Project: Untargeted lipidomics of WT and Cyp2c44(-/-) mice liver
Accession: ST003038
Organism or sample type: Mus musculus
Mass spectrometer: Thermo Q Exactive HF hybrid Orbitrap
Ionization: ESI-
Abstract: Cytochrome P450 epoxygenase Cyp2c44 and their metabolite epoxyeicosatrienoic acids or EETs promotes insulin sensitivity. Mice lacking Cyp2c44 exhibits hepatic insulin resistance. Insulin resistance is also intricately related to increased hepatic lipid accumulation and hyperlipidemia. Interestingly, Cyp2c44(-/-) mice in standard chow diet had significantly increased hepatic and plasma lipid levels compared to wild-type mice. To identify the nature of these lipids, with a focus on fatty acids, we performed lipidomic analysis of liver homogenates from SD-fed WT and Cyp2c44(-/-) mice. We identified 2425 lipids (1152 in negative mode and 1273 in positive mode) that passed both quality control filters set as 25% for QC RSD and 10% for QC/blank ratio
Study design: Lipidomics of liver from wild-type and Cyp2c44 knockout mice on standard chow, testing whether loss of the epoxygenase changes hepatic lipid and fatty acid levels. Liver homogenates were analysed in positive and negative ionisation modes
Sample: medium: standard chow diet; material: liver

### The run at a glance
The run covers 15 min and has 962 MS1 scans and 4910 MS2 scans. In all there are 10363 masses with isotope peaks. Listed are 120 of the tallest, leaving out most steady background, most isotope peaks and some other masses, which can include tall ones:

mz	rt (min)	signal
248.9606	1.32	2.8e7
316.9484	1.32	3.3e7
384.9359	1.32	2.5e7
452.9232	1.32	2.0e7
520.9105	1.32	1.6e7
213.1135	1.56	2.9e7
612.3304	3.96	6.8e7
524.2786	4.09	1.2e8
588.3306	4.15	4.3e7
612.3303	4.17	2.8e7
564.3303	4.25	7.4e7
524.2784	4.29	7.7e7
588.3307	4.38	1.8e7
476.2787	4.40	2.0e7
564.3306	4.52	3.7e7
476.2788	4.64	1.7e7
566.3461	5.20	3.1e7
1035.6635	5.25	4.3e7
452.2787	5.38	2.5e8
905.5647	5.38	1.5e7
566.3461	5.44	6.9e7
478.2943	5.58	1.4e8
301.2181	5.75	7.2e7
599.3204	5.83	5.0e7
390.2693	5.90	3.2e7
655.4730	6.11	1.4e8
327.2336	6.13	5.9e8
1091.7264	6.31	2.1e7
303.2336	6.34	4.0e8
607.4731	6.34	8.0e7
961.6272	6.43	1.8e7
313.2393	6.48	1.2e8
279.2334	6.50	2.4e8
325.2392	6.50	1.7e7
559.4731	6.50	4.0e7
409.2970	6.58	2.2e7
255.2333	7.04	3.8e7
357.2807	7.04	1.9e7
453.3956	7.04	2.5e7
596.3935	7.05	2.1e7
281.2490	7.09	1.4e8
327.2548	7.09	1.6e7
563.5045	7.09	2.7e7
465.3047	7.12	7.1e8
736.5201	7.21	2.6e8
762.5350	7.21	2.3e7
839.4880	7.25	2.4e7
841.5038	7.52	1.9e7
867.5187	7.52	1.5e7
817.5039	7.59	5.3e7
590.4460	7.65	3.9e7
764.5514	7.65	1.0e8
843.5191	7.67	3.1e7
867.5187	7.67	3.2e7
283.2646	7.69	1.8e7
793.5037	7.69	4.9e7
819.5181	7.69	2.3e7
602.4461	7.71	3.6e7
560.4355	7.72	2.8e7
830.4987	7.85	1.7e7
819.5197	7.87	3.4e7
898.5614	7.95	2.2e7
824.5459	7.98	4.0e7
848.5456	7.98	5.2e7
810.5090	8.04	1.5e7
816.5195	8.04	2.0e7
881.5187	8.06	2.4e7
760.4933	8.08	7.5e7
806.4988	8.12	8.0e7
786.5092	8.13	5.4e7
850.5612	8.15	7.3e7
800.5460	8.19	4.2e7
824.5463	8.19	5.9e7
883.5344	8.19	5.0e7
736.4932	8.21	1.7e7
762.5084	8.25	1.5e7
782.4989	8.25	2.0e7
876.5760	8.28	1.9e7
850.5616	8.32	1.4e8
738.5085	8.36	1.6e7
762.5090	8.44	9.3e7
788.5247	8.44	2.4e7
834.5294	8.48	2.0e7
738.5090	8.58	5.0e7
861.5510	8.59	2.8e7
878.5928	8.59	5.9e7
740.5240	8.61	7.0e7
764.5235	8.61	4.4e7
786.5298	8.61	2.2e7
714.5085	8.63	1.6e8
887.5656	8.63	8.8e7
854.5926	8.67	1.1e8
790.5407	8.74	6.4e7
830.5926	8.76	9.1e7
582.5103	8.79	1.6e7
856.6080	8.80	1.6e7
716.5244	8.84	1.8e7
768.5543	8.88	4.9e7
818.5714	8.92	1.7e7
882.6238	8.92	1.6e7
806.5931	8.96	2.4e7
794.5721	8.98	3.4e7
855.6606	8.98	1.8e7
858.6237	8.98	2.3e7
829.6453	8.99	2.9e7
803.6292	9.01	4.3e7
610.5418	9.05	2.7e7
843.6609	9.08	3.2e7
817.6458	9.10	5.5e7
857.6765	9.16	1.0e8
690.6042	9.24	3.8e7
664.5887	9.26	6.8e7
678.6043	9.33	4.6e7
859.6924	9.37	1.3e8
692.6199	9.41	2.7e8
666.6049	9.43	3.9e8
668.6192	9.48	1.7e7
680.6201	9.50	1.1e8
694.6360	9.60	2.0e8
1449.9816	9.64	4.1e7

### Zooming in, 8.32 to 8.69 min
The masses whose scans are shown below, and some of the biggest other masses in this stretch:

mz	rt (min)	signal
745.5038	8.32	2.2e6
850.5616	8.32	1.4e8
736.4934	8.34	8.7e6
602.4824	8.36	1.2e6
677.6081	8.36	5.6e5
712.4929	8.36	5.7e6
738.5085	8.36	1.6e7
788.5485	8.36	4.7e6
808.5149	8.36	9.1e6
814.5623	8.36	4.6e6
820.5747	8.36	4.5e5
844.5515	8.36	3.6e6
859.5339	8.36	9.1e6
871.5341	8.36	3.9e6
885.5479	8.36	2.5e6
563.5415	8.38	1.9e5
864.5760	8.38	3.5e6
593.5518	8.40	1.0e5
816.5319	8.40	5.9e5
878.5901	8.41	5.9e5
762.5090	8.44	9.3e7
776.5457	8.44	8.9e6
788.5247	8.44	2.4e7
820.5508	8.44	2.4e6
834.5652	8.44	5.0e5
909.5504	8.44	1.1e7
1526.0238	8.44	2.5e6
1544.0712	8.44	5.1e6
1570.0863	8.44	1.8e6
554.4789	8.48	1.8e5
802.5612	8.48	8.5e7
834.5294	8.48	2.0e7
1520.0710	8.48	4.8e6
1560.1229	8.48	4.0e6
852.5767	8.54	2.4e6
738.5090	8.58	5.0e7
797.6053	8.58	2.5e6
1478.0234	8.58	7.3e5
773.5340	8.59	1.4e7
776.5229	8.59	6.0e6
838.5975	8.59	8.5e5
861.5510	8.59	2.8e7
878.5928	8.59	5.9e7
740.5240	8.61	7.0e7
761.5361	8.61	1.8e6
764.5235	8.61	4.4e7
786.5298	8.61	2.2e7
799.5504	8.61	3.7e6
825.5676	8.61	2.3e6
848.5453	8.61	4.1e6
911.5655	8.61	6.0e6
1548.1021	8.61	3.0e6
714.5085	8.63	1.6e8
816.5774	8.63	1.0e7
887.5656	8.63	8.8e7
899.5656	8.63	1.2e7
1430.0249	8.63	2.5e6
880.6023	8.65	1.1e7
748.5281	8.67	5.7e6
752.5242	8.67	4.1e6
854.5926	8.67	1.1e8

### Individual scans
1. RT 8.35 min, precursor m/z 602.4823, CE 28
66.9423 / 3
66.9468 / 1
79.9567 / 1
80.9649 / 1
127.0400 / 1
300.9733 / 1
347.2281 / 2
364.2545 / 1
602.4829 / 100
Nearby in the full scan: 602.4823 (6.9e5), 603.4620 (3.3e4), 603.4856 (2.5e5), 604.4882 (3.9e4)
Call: Best ion formula, uncertain: C34H68NO5S-. This scan alone may not settle the call.
Annotated peaks:
80.9649 HO3S-
127.0400 C6H7O3-
347.2281 C18H35O4S-
364.2545 C18H38NO4S-
602.4829 C34H68NO5S- precursor
Possible structures for C34H69NO5S [M-H]- (probability):
CCCCCCCCCCCCCCCC(=O)NC(CS(=O)(=O)O)C(O)CCCCCCCCCCCCCCC: 10%
none of these: 90%

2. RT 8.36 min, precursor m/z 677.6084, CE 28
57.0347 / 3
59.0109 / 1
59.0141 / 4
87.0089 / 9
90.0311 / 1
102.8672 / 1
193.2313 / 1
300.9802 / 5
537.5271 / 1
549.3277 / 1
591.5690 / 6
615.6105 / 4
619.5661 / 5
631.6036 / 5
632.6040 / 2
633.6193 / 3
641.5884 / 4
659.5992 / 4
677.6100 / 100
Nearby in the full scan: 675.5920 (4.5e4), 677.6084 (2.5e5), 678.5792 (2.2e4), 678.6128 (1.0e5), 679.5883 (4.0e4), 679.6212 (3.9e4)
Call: Precursor loses H2O to 659.5992, 2 H2O to 641.5884, CO2 to 633.6193, CH2O2 to 631.6036. Fragments with one fitting formula: 87.0089 C3H3O3-, 59.0141 C2H3O2-, 57.0347 C3H5O-.

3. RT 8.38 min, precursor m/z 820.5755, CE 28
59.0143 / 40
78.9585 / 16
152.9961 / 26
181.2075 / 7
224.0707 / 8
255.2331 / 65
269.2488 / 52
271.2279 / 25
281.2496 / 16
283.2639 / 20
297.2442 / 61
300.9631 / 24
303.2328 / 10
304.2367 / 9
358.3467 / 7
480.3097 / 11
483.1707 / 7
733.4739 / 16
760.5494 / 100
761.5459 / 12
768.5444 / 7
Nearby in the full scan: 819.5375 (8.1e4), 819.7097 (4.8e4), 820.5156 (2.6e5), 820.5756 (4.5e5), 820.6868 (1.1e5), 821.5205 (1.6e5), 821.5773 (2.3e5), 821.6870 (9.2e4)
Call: Fragments with one fitting formula: 59.0143 C2H3O2-. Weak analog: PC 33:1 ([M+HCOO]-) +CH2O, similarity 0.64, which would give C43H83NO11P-.

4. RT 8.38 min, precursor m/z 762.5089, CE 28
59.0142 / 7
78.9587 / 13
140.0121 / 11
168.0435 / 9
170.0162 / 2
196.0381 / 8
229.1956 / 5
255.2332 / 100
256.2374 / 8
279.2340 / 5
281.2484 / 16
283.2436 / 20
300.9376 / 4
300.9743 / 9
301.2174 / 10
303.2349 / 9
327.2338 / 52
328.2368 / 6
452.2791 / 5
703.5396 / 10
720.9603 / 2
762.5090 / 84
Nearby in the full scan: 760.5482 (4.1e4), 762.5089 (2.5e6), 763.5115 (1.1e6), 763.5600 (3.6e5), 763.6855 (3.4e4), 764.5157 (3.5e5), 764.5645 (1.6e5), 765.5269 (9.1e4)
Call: phosphatidylethanolamine; PE 16:0_22:6; C43H74NO8P; [M-H]-.
Annotated peaks:
59.0142 C2H3O2-
78.9587 O3P-
140.0121 C2H7NO4P-
168.0435 C4H11NO4P-
196.0381 C5H11NO5P-
229.1956 C17H25-
255.2332 C16H31O2-
279.2340 C18H31O2-
281.2484 C18H33O2-
283.2436 C21H31-
301.2174 C20H29O2-
327.2338 C22H31O2-
452.2791 C21H43NO7P-
762.5090 C43H73NO8P- precursor

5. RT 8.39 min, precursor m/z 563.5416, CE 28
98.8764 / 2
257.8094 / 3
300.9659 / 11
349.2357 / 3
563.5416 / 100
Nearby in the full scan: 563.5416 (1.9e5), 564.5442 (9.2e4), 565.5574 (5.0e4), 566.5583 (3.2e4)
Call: Likely inorganic or metal-containing ion.

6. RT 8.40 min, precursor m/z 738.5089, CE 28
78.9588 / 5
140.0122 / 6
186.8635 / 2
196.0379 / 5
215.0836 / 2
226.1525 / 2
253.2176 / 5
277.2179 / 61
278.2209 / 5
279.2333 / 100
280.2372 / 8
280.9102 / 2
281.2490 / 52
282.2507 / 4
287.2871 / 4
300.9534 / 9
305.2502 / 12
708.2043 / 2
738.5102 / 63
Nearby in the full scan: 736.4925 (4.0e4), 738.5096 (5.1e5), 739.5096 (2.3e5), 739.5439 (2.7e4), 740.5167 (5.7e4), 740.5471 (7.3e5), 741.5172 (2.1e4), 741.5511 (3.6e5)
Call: Fragments are those of a phosphatidylethanolamine. Mass fits PE 36:4, C41H74NO8P, as [M-H]-.
Annotated peaks:
78.9588 O3P-
140.0122 C2H7NO4P-
196.0379 C5H11NO5P-
253.2176 C16H29O2-
277.2179 C18H29O2-
279.2333 C18H31O2-
281.2490 C18H33O2-
305.2502 C20H33O2-
738.5102 C41H73NO8P- precursor

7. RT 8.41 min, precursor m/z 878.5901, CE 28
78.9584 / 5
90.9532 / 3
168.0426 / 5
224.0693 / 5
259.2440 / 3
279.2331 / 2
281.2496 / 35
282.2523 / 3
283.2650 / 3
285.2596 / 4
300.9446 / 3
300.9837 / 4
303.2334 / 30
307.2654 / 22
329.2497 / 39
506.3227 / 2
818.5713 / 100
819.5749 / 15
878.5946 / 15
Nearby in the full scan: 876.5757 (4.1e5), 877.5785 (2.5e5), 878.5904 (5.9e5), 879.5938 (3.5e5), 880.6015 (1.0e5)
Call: Level 3: PC 40:6 | C48H84NO8P | [M+HCOO]-. Sum composition; the individual chains are not resolved.
Annotated peaks:
78.9584 O3P-
168.0426 C4H11NO4P-
224.0693 C7H15NO5P-
281.2496 C18H33O2-
303.2334 C20H31O2-
307.2654 C20H35O2-
329.2497 C22H33O2-
818.5713 C47H81NO8P- (loss of C2H4O2)
878.5946 C49H85NO10P- precursor

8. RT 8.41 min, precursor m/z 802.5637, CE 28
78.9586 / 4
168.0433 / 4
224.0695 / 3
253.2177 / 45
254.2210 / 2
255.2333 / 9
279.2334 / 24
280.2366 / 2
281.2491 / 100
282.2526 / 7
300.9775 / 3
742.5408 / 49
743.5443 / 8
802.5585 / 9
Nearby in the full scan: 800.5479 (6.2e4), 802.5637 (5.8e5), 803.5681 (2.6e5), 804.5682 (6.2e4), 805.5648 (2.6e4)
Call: PC 16:1_18:1, C42H80NO8P, [M+HCOO]-; phosphatidylcholine by its class-specific fragments.
Annotated peaks:
168.0433 C4H11NO4P-
253.2177 C16H29O2-
255.2333 C16H31O2-
279.2334 C18H31O2-
281.2491 C18H33O2-
742.5408 C41H77NO8P- (loss of C2H4O2)
802.5585 C43H81NO10P- precursor

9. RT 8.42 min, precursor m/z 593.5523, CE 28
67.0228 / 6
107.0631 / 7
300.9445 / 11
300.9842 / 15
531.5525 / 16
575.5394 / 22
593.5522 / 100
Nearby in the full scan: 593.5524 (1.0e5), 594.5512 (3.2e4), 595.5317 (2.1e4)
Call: Tentatively the lipid FA 38:1;O2 (C38H74O4, [M-H]-).

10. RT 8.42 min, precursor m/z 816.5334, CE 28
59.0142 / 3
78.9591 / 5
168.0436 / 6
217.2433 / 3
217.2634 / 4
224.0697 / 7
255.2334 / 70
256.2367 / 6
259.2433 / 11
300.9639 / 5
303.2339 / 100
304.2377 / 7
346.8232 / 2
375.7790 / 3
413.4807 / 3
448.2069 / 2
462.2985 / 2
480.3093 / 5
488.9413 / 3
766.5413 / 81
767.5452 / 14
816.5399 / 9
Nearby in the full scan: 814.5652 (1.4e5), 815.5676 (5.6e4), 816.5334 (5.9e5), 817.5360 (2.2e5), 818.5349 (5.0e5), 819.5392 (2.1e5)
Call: Likely the lipid PC 36:4 (C44H80NO8P, [M+Cl]-).
Annotated peaks:
255.2334 C16H31O2-
259.2433 C19H31-
303.2339 C20H31O2-
816.5399 C44H80ClNO8P- precursor

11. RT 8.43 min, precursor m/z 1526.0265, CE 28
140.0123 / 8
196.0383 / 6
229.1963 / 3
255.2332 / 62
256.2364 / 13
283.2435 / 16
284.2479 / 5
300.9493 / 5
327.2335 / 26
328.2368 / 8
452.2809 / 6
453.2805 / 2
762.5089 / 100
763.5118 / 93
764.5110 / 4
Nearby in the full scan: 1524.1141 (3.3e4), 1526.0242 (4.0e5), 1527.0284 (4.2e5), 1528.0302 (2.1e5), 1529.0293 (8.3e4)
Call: Comes out with scan 4, and the two masses fit one molecule, C43H74NO8P, as [M-H]- there and [2M-H]- here. So this ion is probably C86H147N2O16P2-.

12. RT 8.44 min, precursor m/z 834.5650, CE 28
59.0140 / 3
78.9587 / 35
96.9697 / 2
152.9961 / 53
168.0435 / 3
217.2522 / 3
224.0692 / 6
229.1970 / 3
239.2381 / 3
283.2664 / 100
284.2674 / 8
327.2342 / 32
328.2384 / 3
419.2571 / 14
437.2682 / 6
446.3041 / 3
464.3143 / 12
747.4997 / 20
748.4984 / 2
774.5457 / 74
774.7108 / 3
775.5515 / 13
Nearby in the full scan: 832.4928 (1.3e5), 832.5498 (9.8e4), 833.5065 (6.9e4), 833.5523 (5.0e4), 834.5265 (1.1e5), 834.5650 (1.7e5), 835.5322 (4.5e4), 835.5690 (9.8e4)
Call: The ion is C47H81NO9P-. Likely class: Glycerophospholipids.
Annotated peaks:
78.9587 O3P-
152.9961 C3H6O5P-
224.0692 C7H15NO5P-
327.2342 C22H31O2-
419.2571 C21H40O6P-
437.2682 C21H42O7P-
464.3143 C23H47NO6P-
747.4997 C43H72O8P- (loss of C4H9NO)
774.5457 C45H77NO7P- (loss of C2H4O2)

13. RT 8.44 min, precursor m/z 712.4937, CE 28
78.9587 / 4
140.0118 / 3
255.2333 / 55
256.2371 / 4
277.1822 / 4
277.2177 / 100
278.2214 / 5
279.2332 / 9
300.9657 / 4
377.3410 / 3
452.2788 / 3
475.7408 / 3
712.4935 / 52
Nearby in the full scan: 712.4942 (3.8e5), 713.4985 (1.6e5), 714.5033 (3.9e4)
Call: phosphatidylethanolamine; PE 16:0_18:3; C39H72NO8P; [M-H]-.
Annotated peaks:
255.2333 C16H31O2-
277.1822 C17H25O3-
277.2177 C18H29O2-
279.2332 C18H31O2-
712.4935 C39H71NO8P- precursor

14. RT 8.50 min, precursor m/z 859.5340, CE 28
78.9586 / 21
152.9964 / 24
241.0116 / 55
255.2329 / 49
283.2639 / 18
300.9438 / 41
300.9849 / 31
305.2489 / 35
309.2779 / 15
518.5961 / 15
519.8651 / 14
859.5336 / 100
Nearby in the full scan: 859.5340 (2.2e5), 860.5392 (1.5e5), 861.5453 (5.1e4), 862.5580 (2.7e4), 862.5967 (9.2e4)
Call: [M-H]- of PI 16:0_20:3, C45H81O13P (rule-based lipid annotation).
Annotated peaks:
78.9586 O3P-
152.9964 C3H6O5P-
241.0116 C6H10O8P-
255.2329 C16H31O2-
283.2639 C18H35O2-
305.2489 C20H33O2-
859.5336 C45H80O13P- precursor

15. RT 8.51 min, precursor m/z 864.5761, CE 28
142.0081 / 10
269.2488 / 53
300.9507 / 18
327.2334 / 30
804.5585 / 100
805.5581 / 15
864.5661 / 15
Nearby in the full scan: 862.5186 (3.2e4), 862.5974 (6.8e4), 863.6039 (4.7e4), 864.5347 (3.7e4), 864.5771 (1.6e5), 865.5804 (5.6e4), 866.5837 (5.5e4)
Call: [M+HCOO]- of PC 17:0_22:6, C47H82NO8P (rule-based lipid annotation). Double-bond positions are not determined.
Annotated peaks:
269.2488 C17H33O2-
327.2334 C22H31O2-
804.5585 C46H79NO8P- (loss of C2H4O2)

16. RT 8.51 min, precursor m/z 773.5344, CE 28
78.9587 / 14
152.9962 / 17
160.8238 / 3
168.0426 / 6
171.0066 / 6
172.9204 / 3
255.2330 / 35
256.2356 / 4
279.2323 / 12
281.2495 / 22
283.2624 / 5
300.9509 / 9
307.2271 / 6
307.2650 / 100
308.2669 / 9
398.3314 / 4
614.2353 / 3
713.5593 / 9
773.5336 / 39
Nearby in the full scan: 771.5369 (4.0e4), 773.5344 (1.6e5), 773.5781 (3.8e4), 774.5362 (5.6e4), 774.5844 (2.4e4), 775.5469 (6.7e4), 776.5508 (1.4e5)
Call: phosphatidylglycerol (or its isomer BMP); PG 36:2; C42H79O10P; [M-H]-. Only the total of carbons and double bonds is known.
Annotated peaks:
78.9587 O3P-
152.9962 C3H6O5P-
171.0066 C3H8O6P-
255.2330 C16H31O2-
279.2323 C18H31O2-
281.2495 C18H33O2-
307.2271 C19H31O3-
307.2650 C20H35O2-
773.5336 C42H78O10P- precursor

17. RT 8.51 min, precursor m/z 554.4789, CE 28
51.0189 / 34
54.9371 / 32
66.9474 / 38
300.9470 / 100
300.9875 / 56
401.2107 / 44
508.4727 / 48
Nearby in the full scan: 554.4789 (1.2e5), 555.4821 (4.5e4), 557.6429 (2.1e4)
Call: Best ion formula, uncertain: C33H64NO5-. Some main peaks are unassigned, so the spectrum may be mixed.

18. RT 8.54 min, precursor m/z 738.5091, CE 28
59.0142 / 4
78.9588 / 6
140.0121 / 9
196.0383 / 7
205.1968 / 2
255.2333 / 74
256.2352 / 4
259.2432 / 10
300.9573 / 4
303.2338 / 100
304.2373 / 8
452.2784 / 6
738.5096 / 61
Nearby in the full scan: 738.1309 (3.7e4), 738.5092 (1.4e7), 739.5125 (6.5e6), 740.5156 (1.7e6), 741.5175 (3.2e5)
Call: Lipid: PE 16:0_20:4 (C41H74NO8P, [M-H]-).
Annotated peaks:
59.0142 C2H3O2-
78.9588 O3P-
140.0121 C2H7NO4P-
196.0383 C5H11NO5P-
255.2333 C16H31O2-
259.2432 C19H31-
303.2338 C20H31O2-
452.2784 C21H43NO7P-
738.5096 C41H73NO8P- precursor

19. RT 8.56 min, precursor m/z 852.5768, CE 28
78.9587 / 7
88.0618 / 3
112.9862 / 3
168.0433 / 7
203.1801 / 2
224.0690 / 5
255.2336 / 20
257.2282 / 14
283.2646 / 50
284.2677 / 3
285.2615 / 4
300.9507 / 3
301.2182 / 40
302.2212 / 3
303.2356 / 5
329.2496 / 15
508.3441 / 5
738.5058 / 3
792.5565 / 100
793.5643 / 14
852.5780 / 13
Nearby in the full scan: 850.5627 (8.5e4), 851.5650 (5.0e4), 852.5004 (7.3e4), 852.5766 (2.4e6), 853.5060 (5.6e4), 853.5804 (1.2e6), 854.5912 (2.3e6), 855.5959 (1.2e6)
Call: [M+HCOO]- of PC 38:5, C46H82NO8P (rule-based lipid annotation).
Annotated peaks:
78.9587 O3P-
168.0433 C4H11NO4P-
224.0690 C7H15NO5P-
255.2336 C16H31O2-
257.2282 C19H29-
283.2646 C18H35O2-
301.2182 C20H29O2-
329.2496 C22H33O2-
792.5565 C45H79NO8P- (loss of C2H4O2)
793.5643 C45H80NO8P-•
852.5780 C47H83NO10P- precursor

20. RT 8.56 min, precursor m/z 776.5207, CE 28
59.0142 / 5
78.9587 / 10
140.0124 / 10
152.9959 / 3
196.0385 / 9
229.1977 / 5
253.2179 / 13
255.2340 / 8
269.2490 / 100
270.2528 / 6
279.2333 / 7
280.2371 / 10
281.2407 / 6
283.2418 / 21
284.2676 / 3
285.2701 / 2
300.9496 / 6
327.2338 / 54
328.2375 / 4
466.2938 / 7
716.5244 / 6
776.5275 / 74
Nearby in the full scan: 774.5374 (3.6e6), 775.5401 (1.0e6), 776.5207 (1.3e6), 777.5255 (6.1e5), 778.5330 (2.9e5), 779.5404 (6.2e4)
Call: Lipid: PE 17:0_22:6 (C44H76NO8P, [M-H]-). Chain lengths come from the fragments; sn-positions and double-bond positions are open.
Annotated peaks:
59.0142 C2H3O2-
78.9587 O3P-
140.0124 C2H7NO4P-
196.0385 C5H11NO5P-
253.2179 C16H29O2-
255.2340 C16H31O2-
269.2490 C17H33O2-
279.2333 C18H31O2-
327.2338 C22H31O2-
466.2938 C22H45NO7P-
776.5275 C44H75NO8P- precursor

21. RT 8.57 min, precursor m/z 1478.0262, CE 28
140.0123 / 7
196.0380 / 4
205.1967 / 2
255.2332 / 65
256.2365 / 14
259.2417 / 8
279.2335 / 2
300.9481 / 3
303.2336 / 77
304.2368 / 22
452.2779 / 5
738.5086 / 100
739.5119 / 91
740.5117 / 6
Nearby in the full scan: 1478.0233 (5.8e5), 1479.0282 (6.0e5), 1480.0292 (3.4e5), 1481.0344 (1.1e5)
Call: Elutes with scan 18, and together they fit one molecule, C41H74NO8P, as [M-H]- there and [2M-H]- here. That would make the ion C82H147N2O16P2-.

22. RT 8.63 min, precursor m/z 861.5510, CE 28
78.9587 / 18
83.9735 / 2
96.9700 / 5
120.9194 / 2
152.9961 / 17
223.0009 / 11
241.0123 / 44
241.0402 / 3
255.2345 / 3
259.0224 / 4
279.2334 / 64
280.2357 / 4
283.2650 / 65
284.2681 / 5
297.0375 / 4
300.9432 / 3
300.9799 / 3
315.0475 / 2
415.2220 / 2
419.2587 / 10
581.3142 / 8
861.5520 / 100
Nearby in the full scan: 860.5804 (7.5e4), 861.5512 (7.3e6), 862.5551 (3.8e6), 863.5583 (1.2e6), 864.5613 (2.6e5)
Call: Level 3: PI 18:0_18:2 | C45H83O13P | [M-H]-.
Annotated peaks:
78.9587 O3P-
96.9700 H2O4P-
152.9961 C3H6O5P-
223.0009 C6H8O7P-
241.0123 C6H10O8P-
259.0224 C6H12O9P-
279.2334 C18H31O2-
283.2650 C18H35O2-
297.0375 C9H14O9P-
861.5520 C45H82O13P- precursor

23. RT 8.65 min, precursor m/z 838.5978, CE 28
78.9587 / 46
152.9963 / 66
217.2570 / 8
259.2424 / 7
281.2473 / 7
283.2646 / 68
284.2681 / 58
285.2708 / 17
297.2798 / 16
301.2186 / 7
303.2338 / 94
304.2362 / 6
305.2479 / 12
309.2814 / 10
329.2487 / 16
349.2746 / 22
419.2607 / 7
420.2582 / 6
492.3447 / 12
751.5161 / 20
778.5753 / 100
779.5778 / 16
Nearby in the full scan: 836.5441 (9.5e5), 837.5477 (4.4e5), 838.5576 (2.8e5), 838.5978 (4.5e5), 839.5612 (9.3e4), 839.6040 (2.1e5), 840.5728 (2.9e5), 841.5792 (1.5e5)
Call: Likely formula C46H84NO7P ([M+HCOO]-, ion C47H85NO9P-). Likely class: Glycerophospholipids. This scan alone may not settle the call.
Annotated peaks:
78.9587 O3P-
152.9963 C3H6O5P-
259.2424 C19H31-
283.2646 C18H35O2-
297.2798 C19H37O2-
301.2186 C20H29O2-
303.2338 C20H31O2-
305.2479 C20H33O2-
309.2814 C20H37O2-
329.2487 C22H33O2-
349.2746 C22H37O3-
419.2607 C28H35O3-
492.3447 C25H51NO6P-
751.5161 C42H74NO8P-•
778.5753 C45H81NO7P- (loss of C2H4O2)

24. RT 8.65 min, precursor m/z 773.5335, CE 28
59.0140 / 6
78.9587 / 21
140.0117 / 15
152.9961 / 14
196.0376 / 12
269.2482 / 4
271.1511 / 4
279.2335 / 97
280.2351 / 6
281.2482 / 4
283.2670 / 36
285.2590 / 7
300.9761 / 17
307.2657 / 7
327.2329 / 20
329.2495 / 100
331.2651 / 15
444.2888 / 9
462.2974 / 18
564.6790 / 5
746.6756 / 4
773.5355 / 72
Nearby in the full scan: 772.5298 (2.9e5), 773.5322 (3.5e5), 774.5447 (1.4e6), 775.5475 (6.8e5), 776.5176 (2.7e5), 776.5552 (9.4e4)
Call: Likely formula C42H79O10P ([M-H]-, ion C42H78O10P-). Likely class: Glycerophospholipids.
Annotated peaks:
59.0140 C2H3O2-
78.9587 O3P-
140.0117 C6H4O4-•
152.9961 C3H6O5P-
196.0376 C9H8O5-•
279.2335 C18H31O2-
281.2482 C18H33O2-
285.2590 C21H33-
307.2657 C20H35O2-
327.2329 C22H31O2-
329.2495 C22H33O2-
331.2651 C22H35O2-
773.5355 C42H78O10P- precursor

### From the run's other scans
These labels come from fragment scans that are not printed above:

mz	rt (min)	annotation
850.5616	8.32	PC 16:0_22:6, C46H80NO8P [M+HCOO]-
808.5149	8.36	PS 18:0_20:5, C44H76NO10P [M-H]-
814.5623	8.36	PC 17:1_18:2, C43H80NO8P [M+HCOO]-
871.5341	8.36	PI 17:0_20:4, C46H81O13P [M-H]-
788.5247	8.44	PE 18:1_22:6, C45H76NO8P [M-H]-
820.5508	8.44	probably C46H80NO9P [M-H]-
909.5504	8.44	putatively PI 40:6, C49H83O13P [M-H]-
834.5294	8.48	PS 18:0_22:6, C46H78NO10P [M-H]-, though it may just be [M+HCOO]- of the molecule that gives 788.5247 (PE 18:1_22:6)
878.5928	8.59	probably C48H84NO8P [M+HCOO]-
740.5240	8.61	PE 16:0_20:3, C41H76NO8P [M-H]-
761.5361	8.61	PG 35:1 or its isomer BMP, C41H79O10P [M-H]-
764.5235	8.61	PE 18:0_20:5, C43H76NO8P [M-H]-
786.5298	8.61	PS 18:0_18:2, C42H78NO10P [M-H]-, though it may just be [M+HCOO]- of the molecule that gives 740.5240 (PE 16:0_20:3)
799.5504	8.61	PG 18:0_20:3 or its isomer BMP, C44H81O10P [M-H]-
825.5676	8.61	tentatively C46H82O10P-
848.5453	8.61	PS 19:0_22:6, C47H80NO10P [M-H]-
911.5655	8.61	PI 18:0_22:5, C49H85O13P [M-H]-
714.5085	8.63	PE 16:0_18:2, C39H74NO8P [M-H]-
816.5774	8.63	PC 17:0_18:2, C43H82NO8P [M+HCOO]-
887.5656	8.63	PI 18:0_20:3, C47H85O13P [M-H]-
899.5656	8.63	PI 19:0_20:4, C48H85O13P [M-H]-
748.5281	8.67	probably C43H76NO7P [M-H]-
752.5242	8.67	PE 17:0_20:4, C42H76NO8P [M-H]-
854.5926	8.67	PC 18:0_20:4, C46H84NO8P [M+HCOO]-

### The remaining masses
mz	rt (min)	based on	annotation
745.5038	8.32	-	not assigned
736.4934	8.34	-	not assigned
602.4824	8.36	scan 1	tentatively C34H68NO5S-
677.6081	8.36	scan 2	not assigned
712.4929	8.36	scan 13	PE 16:0_18:3, C39H72NO8P [M-H]-
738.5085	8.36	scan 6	PE 36:4, C41H74NO8P [M-H]-
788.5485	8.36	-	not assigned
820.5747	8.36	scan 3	not assigned
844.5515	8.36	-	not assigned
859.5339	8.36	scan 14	PI 16:0_20:3, C45H81O13P [M-H]-
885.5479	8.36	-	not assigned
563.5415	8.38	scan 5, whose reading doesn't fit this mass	not assigned
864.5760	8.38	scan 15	PC 17:0_22:6, C47H82NO8P [M+HCOO]-
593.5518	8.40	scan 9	tentatively FA 38:1;O2, C38H74O4 [M-H]-
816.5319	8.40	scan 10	likely PC 36:4, C44H80NO8P [M+Cl]-
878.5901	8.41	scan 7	PC 40:6, C48H84NO8P [M+HCOO]-
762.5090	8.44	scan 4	PE 16:0_22:6, C43H74NO8P [M-H]-
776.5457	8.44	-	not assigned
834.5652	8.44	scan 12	C47H81NO9P-
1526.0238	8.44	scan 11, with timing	probably [2M-H]- of the molecule that gives 762.5090 (PE 16:0_22:6)
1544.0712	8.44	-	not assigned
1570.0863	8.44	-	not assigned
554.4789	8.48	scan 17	tentatively C33H64NO5- (the spectrum may be mixed)
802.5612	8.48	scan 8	PC 16:1_18:1, C42H80NO8P [M+HCOO]-
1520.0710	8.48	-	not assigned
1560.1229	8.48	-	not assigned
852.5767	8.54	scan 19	PC 38:5, C46H82NO8P [M+HCOO]-
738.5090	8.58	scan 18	PE 16:0_20:4, C41H74NO8P [M-H]-
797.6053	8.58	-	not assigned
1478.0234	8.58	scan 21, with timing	probably [2M-H]- of the molecule that gives 738.5090 (PE 16:0_20:4)
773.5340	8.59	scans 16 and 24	PG 36:2 or its isomer BMP, C42H79O10P [M-H]-
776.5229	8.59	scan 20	PE 17:0_22:6, C44H76NO8P [M-H]-
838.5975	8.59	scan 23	probably C46H84NO7P [M+HCOO]-
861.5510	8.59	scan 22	PI 18:0_18:2, C45H83O13P [M-H]-
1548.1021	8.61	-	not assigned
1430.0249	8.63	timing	probably [2M-H]- of the molecule that gives 714.5085 (PE 16:0_18:2)
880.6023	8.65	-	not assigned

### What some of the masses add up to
- At 8.44 min, 2 masses probably come from one molecule, PE 16:0_22:6 (C43H74NO8P): 762.5090 [M-H]- and 1526.0238 [2M-H]-.
- At 8.58 min, 2 masses probably come from one molecule, PE 16:0_20:4 (C41H74NO8P): 738.5090 [M-H]- and 1478.0234 [2M-H]-.
- At 8.63 min, 2 masses probably come from one molecule, PE 16:0_18:2 (C39H74NO8P): 714.5085 [M-H]- and 1430.0249 [2M-H]-.